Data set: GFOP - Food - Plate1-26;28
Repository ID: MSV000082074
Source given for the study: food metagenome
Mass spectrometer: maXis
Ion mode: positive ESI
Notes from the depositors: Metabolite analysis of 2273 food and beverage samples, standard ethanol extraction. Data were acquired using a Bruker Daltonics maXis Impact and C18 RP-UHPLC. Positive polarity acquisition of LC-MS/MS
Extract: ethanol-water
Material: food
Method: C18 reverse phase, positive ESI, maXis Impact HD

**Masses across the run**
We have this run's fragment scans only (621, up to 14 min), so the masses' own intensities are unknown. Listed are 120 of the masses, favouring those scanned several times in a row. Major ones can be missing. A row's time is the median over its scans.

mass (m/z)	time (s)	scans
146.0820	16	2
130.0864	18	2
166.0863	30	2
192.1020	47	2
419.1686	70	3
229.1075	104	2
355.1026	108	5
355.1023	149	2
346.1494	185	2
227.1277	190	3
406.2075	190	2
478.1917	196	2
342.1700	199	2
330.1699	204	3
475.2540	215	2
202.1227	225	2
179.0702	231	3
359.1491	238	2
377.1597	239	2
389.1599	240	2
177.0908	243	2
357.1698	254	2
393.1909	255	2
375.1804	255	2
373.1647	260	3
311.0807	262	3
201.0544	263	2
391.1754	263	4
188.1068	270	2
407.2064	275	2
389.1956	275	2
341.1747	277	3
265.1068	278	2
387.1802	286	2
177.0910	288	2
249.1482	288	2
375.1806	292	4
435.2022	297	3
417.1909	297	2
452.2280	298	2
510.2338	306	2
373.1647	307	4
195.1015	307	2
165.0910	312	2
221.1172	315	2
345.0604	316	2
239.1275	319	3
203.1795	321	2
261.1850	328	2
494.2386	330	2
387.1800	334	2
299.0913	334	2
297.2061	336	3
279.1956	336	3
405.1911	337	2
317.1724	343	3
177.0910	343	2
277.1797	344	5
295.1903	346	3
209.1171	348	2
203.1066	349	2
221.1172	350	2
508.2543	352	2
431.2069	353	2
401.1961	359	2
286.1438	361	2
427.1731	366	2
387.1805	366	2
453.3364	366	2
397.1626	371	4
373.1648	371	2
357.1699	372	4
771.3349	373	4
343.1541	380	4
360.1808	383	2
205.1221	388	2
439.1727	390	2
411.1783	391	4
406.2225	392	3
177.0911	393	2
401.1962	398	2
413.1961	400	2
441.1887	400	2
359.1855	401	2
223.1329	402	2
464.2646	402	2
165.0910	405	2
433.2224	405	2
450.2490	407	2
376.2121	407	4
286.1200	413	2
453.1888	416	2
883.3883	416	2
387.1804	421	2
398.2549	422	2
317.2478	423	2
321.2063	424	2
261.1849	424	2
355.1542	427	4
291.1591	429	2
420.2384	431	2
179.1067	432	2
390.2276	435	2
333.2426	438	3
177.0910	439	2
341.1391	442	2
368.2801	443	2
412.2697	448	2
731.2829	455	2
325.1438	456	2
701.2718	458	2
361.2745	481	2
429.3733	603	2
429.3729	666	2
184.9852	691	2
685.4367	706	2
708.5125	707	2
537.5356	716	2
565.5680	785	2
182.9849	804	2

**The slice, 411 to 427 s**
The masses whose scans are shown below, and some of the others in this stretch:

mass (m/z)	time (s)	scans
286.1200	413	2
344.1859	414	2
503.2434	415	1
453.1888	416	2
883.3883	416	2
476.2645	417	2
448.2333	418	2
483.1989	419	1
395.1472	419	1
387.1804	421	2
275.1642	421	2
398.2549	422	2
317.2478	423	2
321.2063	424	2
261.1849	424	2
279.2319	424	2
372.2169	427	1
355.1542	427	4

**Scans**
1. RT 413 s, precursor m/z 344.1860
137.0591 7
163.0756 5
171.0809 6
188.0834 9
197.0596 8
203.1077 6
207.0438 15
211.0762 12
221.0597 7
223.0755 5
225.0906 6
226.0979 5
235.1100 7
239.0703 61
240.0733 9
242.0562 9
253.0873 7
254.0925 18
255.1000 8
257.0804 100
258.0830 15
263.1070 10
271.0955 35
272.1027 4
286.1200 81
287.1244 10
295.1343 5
Likely formula C20H22O4 ([M+NH4]+, ion C20H26NO4+). (p = 0.96).
Peaks: 163.0756: C10H11O2+ loss of C10H15NO2 | 171.0809: C12H11O+ loss of C8H15NO3 | 197.0596: C13H9O2+ loss of C7H17NO2 | 211.0762: C14H11O2+ loss of C6H15NO2 | 225.0906: C15H13O2+ loss of C5H13NO2 | 254.0925: C16H14O3+• | 257.0804: C15H13O4+ loss of C5H13N | 263.1070: C18H15O2+ | 271.0955: C16H15O4+ loss of C4H11N | 286.1200: C17H18O4+•
Possible structures for C20H22O4 [M+NH4]+ (probability): 49% Dehydrodieugenol, C=CCc1cc(OC)c(O)c(-c2cc(CC=C)cc(OC)c2O)c1 | 5% C=CCc1cc(OC)c(O)cc1-c1cc(O)c(OC)cc1CC=C | 5% C=CCc1cc(OC)c(O)c(-c2cc(CC=C)c(O)c(OC)c2)c1 | 3% C=CCc1cc(O)c(O)c(-c2cc(CC=C)cc(OC)c2OC)c1 | 3% C=CCc1cc(-c2cc(CC=C)c(O)c(OC)c2)cc(OC)c1O | 35% something else

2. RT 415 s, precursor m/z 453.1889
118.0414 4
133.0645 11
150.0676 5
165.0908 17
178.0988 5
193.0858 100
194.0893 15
Level 3: C24H30O7 | [M+Na]+ | 2-(4-Allyl-2,6-dimethoxyphenoxy)-1-(3,4-dimethoxyphenyl)propyl acetate or isomer | C=CCc1cc(OC)c(OC(C)C(OC(C)=O)c2ccc(OC)c(OC)c2)c(OC)c1.
Peaks: 133.0645: C9H9O+ | 165.0908: C10H13O2+ | 193.0858: C11H13O3+

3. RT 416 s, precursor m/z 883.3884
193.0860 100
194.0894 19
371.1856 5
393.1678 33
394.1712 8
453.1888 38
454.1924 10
Elutes with scan 2, and together they fit one molecule, C24H30O7, as [M+Na]+ there and [2M+Na]+ here. The ion is then C48H60NaO14+.
Peaks: 193.0860: C11H13O3+ | 371.1856: C22H27O5+ | 393.1678: C22H26NaO5+

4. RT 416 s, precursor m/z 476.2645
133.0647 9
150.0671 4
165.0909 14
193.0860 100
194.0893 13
Likely formula C26H34O7 ([M+NH4]+, ion C26H38NO7+). (p = 0.99). Class: Benzene and substituted derivatives.
Peaks: 133.0647: C9H9O+ | 165.0909: C10H13O2+ | 193.0860: C11H13O3+
Possible structures for C26H34O7 [M+NH4]+ (probability): 22% C=CCc1cc(OC)c(OC(C)C(OC(=O)CCC)c2ccc(OC)c(OC)c2)c(OC)c1 (in silico) | 78% something else

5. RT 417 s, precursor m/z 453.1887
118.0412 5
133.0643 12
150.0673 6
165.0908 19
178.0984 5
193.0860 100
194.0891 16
[M+Na]+ of 2-(4-Allyl-2,6-dimethoxyphenoxy)-1-(3,4-dimethoxyphenyl)propyl acetate (C24H30O7); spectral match. C=CCc1cc(OC)c(OC(C)C(OC(C)=O)c2ccc(OC)c(OC)c2)c(OC)c1.
Peaks: 133.0643: C9H9O+ | 165.0908: C10H13O2+ | 193.0860: C11H13O3+

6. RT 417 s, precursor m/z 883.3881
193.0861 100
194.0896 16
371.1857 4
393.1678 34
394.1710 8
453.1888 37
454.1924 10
Comes out with scan 5, and the two masses fit one molecule, C24H30O7, as [M+Na]+ there and [2M+Na]+ here. So this ion is probably C48H60NaO14+.
Peaks: 193.0861: C11H13O3+ | 371.1857: C22H27O5+ | 393.1678: C22H26NaO5+

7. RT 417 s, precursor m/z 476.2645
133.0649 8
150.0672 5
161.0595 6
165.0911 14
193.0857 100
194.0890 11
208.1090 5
Likely formula C26H34O7 ([M+NH4]+, ion C26H38NO7+). (p = 0.99).
Peaks: 133.0649: C9H9O+ | 161.0595: C10H9O2+ | 165.0911: C10H13O2+ | 193.0857: C11H13O3+
Possible structures for C26H34O7 [M+NH4]+ (probability): 22% C=CCc1cc(OC)c(OC(C)C(OC(=O)CCC)c2ccc(OC)c(OC)c2)c(OC)c1 (in silico) | 78% something else

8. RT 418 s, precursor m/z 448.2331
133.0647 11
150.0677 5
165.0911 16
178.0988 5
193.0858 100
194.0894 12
Comes out with scan 5, and the two masses fit one molecule, C24H30O7, as [M+Na]+ there and [M+NH4]+ here. Level 2: 2-(4-Allyl-2,6-dimethoxyphenoxy)-1-(3,4-dimethoxyphenyl)propyl acetate | C24H30O7 | [M+NH4]+ | C=CCc1cc(OC)c(OC(C)C(OC(C)=O)c2ccc(OC)c(OC)c2)c(OC)c1.
Peaks: 133.0647: C9H9O+ | 165.0911: C10H13O2+ | 193.0858: C11H13O3+

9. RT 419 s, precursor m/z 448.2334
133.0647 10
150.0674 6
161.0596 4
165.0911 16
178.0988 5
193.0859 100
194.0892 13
Appears at about the same time as scan 5, and the two masses fit one molecule, C24H30O7, as [M+Na]+ there and [M+NH4]+ here. [M+NH4]+, C24H30O7, C=CCc1cc(OC)c(OC(C)C(OC(C)=O)c2ccc(OC)c(OC)c2)c(OC)c1, 2-(4-Allyl-2,6-dimethoxyphenoxy)-1-(3,4-dimethoxyphenyl)propyl acetate [level 2].
Peaks: 133.0647: C9H9O+ | 161.0596: C10H9O2+ | 165.0911: C10H13O2+ | 193.0859: C11H13O3+

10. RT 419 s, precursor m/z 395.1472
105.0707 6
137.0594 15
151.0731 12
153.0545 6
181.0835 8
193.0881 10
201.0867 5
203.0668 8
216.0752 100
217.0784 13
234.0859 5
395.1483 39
Likely formula C21H24O6 ([M+Na]+, ion C21H24NaO6+). (p = 0.91).
Peaks: 105.0707: C8H9+ | 151.0731: C7H12NaO2+ | 153.0545: C8H9O3+ | 181.0835: C8H14NaO3+ | 203.0668: C10H12NaO3+ loss of C11H12O3 | 216.0752: C11H13NaO3+• | 395.1483: precursor
Possible structures for C21H24O6 [M+Na]+ (probability): 9% C=CCc1cc(OC)c(OC(C)C(O)c2ccc3c(c2)OCO3)c(OC)c1 | 5% C=CCc1cc(OC)c(OC(C)C(=O)c2ccc(O)c(OC)c2)c(OC)c1 (in silico) | 3% C=CCc1cc(OC)c(OC23CC(CC=C)C(=O)C=C2OCO3)c(OC)c1 | 83% something else

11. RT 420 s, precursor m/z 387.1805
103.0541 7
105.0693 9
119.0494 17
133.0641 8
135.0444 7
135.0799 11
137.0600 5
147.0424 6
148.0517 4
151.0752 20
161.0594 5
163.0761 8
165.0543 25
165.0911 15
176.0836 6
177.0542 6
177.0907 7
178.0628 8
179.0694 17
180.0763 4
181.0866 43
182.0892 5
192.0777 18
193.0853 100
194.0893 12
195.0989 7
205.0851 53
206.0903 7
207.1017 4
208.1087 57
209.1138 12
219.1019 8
Ion formula C22H27O6+; adduct and structure open. (p = 1.00).
Peaks: 103.0541: C8H7+ | 105.0693: C8H9+ | 119.0494: C8H7O+ | 133.0641: C9H9O+ | 135.0444: C8H7O2+ | 135.0799: C9H11O+ | 151.0752: C9H11O2+ | 161.0594: C10H9O2+ | 163.0761: C10H11O2+ | 165.0543: C9H9O3+ | 165.0911: C10H13O2+ | 177.0542: C10H9O3+ | 177.0907: C11H13O2+ | 179.0694: C10H11O3+ | 181.0866: C10H13O3+ | 192.0777: C11H12O3+• | 193.0853: C11H13O3+ loss of C11H14O3 | 205.0851: C12H13O3+ loss of C10H14O3 | 207.1017: C12H15O3+ loss of C10H12O3 | 208.1087: C12H16O3+• | 219.1019: C13H15O3+ loss of C9H12O3

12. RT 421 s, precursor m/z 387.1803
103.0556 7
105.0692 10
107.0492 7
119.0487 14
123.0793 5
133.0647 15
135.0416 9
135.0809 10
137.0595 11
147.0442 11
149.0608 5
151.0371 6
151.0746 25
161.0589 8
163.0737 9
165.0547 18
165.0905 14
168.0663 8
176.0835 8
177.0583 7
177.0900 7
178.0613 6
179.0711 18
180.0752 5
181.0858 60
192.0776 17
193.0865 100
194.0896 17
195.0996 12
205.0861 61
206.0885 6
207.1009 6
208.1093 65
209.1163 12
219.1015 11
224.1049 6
Ion formula C22H27O6+; adduct and structure open. (p = 1.00).
Peaks: 105.0692: C8H9+ | 107.0492: C7H7O+ | 119.0487: C8H7O+ | 133.0647: C9H9O+ | 135.0809: C9H11O+ | 147.0442: C9H7O2+ | 151.0746: C9H11O2+ | 161.0589: C10H9O2+ | 165.0547: C9H9O3+ | 165.0905: C10H13O2+ | 177.0900: C11H13O2+ | 179.0711: C10H11O3+ | 181.0858: C10H13O3+ | 192.0776: C11H12O3+• | 193.0865: C11H13O3+ loss of C11H14O3 | 205.0861: C12H13O3+ loss of C10H14O3 | 207.1009: C12H15O3+ loss of C10H12O3 | 208.1093: C12H16O3+• | 209.1163: C12H17O3+ loss of C10H10O3 | 219.1015: C13H15O3+ loss of C9H12O3

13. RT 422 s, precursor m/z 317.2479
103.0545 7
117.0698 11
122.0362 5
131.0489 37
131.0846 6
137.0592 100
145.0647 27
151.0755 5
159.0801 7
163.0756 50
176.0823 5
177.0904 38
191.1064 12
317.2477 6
Ion formula C21H33O2+; adduct and structure open. (p = 1.00).
Peaks: 103.0545: C8H7+ | 117.0698: C9H9+ | 131.0489: C9H7O+ loss of C12H26O | 131.0846: C10H11+ loss of C11H22O2 | 145.0647: C10H9O+ loss of C11H24O | 151.0755: C9H11O2+ loss of C12H22 | 159.0801: C11H11O+ loss of C10H22O | 163.0756: C10H11O2+ loss of C11H22 | 177.0904: C11H13O2+ loss of C10H20 | 191.1064: C12H15O2+ loss of C9H18 | 317.2477: precursor
Possible structures (probability): 6% CCCCCCCCCC=CC(O)CCc1ccc(O)c(OC)c1 as [M+H-H2O]+ (in silico) | 5% 1-(4-hydroxy-3-methoxyphenyl)tetradecane-3,5-diol, CCCCCCCCCC(O)CC(O)CCc1ccc(O)c(OC)c1 as [M+H-2H2O]+ | 89% something else

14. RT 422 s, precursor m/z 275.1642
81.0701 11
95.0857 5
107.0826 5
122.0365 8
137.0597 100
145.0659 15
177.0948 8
Ion formula C17H23O3+; adduct and structure open. (p = 0.96).
Peaks: 81.0701: C6H9+ loss of C11H14O3 | 95.0857: C7H11+ loss of C10H12O3

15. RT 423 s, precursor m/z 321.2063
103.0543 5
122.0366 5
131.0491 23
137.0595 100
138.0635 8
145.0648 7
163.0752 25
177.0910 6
Ion formula C19H29O4+; adduct and structure open. (p = 1.00).
Peaks: 103.0543: C8H7+ | 131.0491: C9H7O+ loss of C10H22O3 | 145.0648: C10H9O+ loss of C9H20O3 | 163.0752: C10H11O2+ loss of C9H18O2 | 177.0910: C11H13O2+ loss of C8H16O2

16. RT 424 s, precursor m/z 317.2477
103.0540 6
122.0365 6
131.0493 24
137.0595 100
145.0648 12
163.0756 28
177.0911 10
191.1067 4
Ion formula C21H33O2+; adduct and structure open. (p = 1.00).
Peaks: 103.0540: C8H7+ | 131.0493: C9H7O+ loss of C12H26O | 145.0648: C10H9O+ loss of C11H24O | 163.0756: C10H11O2+ loss of C11H22 | 177.0911: C11H13O2+ loss of C10H20 | 191.1067: C12H15O2+ loss of C9H18
Possible structures (probability): 6% CCCCCCCCCC=CC(O)CCc1ccc(O)c(OC)c1 as [M+H-H2O]+ (in silico) | 5% 1-(4-hydroxy-3-methoxyphenyl)tetradecane-3,5-diol, CCCCCCCCCC(O)CC(O)CCc1ccc(O)c(OC)c1 as [M+H-2H2O]+ | 89% something else

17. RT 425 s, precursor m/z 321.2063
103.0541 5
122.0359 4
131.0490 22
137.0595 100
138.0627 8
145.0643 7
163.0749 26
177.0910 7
Ion formula C19H29O4+; adduct and structure open. (p = 1.00).
Peaks: 103.0541: C8H7+ | 131.0490: C9H7O+ loss of C10H22O3 | 145.0643: C10H9O+ loss of C9H20O3 | 163.0749: C10H11O2+ loss of C9H18O2 | 177.0910: C11H13O2+ loss of C8H16O2

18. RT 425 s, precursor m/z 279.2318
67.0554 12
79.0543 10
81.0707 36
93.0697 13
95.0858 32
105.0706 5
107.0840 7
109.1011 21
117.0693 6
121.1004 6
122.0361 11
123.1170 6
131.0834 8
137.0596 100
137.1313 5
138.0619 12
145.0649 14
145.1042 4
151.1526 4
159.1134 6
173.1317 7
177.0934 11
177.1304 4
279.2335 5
Ion formula C18H31O2+; adduct and structure open. (p = 1.00). Class: Fatty Acyls.
Peaks: 79.0543: C6H7+ | 81.0707: C6H9+ loss of C12H22O2 | 93.0697: C7H9+ loss of C11H22O2 | 95.0858: C7H11+ loss of C11H20O2 | 105.0706: C8H9+ loss of C10H22O2 | 109.1011: C8H13+ loss of C10H18O2 | 117.0693: C9H9+ | 121.1004: C9H13+ loss of C9H18O2 | 123.1170: C9H15+ loss of C9H16O2 | 279.2335: precursor

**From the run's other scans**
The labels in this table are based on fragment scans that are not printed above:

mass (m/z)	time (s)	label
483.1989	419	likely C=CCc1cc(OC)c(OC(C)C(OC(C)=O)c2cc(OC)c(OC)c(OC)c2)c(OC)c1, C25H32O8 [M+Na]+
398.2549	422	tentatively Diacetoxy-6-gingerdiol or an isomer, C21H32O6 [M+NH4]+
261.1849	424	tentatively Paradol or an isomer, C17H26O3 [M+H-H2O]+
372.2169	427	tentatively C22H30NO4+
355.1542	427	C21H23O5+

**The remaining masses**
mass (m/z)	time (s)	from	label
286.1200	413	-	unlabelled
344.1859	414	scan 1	probably C20H22O4 [M+NH4]+
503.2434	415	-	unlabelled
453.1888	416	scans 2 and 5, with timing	probably [M+Na]+ of the molecule that gives 448.2333 (C24H30O7)
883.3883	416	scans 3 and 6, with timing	probably [2M+Na]+ of the molecule that gives 448.2333 (C24H30O7)
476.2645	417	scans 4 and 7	probably C26H34O7 [M+NH4]+
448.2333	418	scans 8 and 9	putatively 2-(4-Allyl-2,6-dimethoxyphenoxy)-1-(3,4-dimethoxyphenyl)propyl acetate, C24H30O7 [M+NH4]+
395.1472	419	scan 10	probably C21H24O6 [M+Na]+
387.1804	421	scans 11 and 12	C22H27O6+
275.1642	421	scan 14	C17H23O3+
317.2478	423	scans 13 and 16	C21H33O2+
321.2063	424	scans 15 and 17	C19H29O4+
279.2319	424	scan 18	C18H31O2+

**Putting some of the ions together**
- At 418 s, 3 masses probably come from one molecule, putatively 2-(4-Allyl-2,6-dimethoxyphenoxy)-1-(3,4-dimethoxyphenyl)propyl acetate (C24H30O7): 448.2333 [M+NH4]+, 453.1888 [M+Na]+ and 883.3883 [2M+Na]+.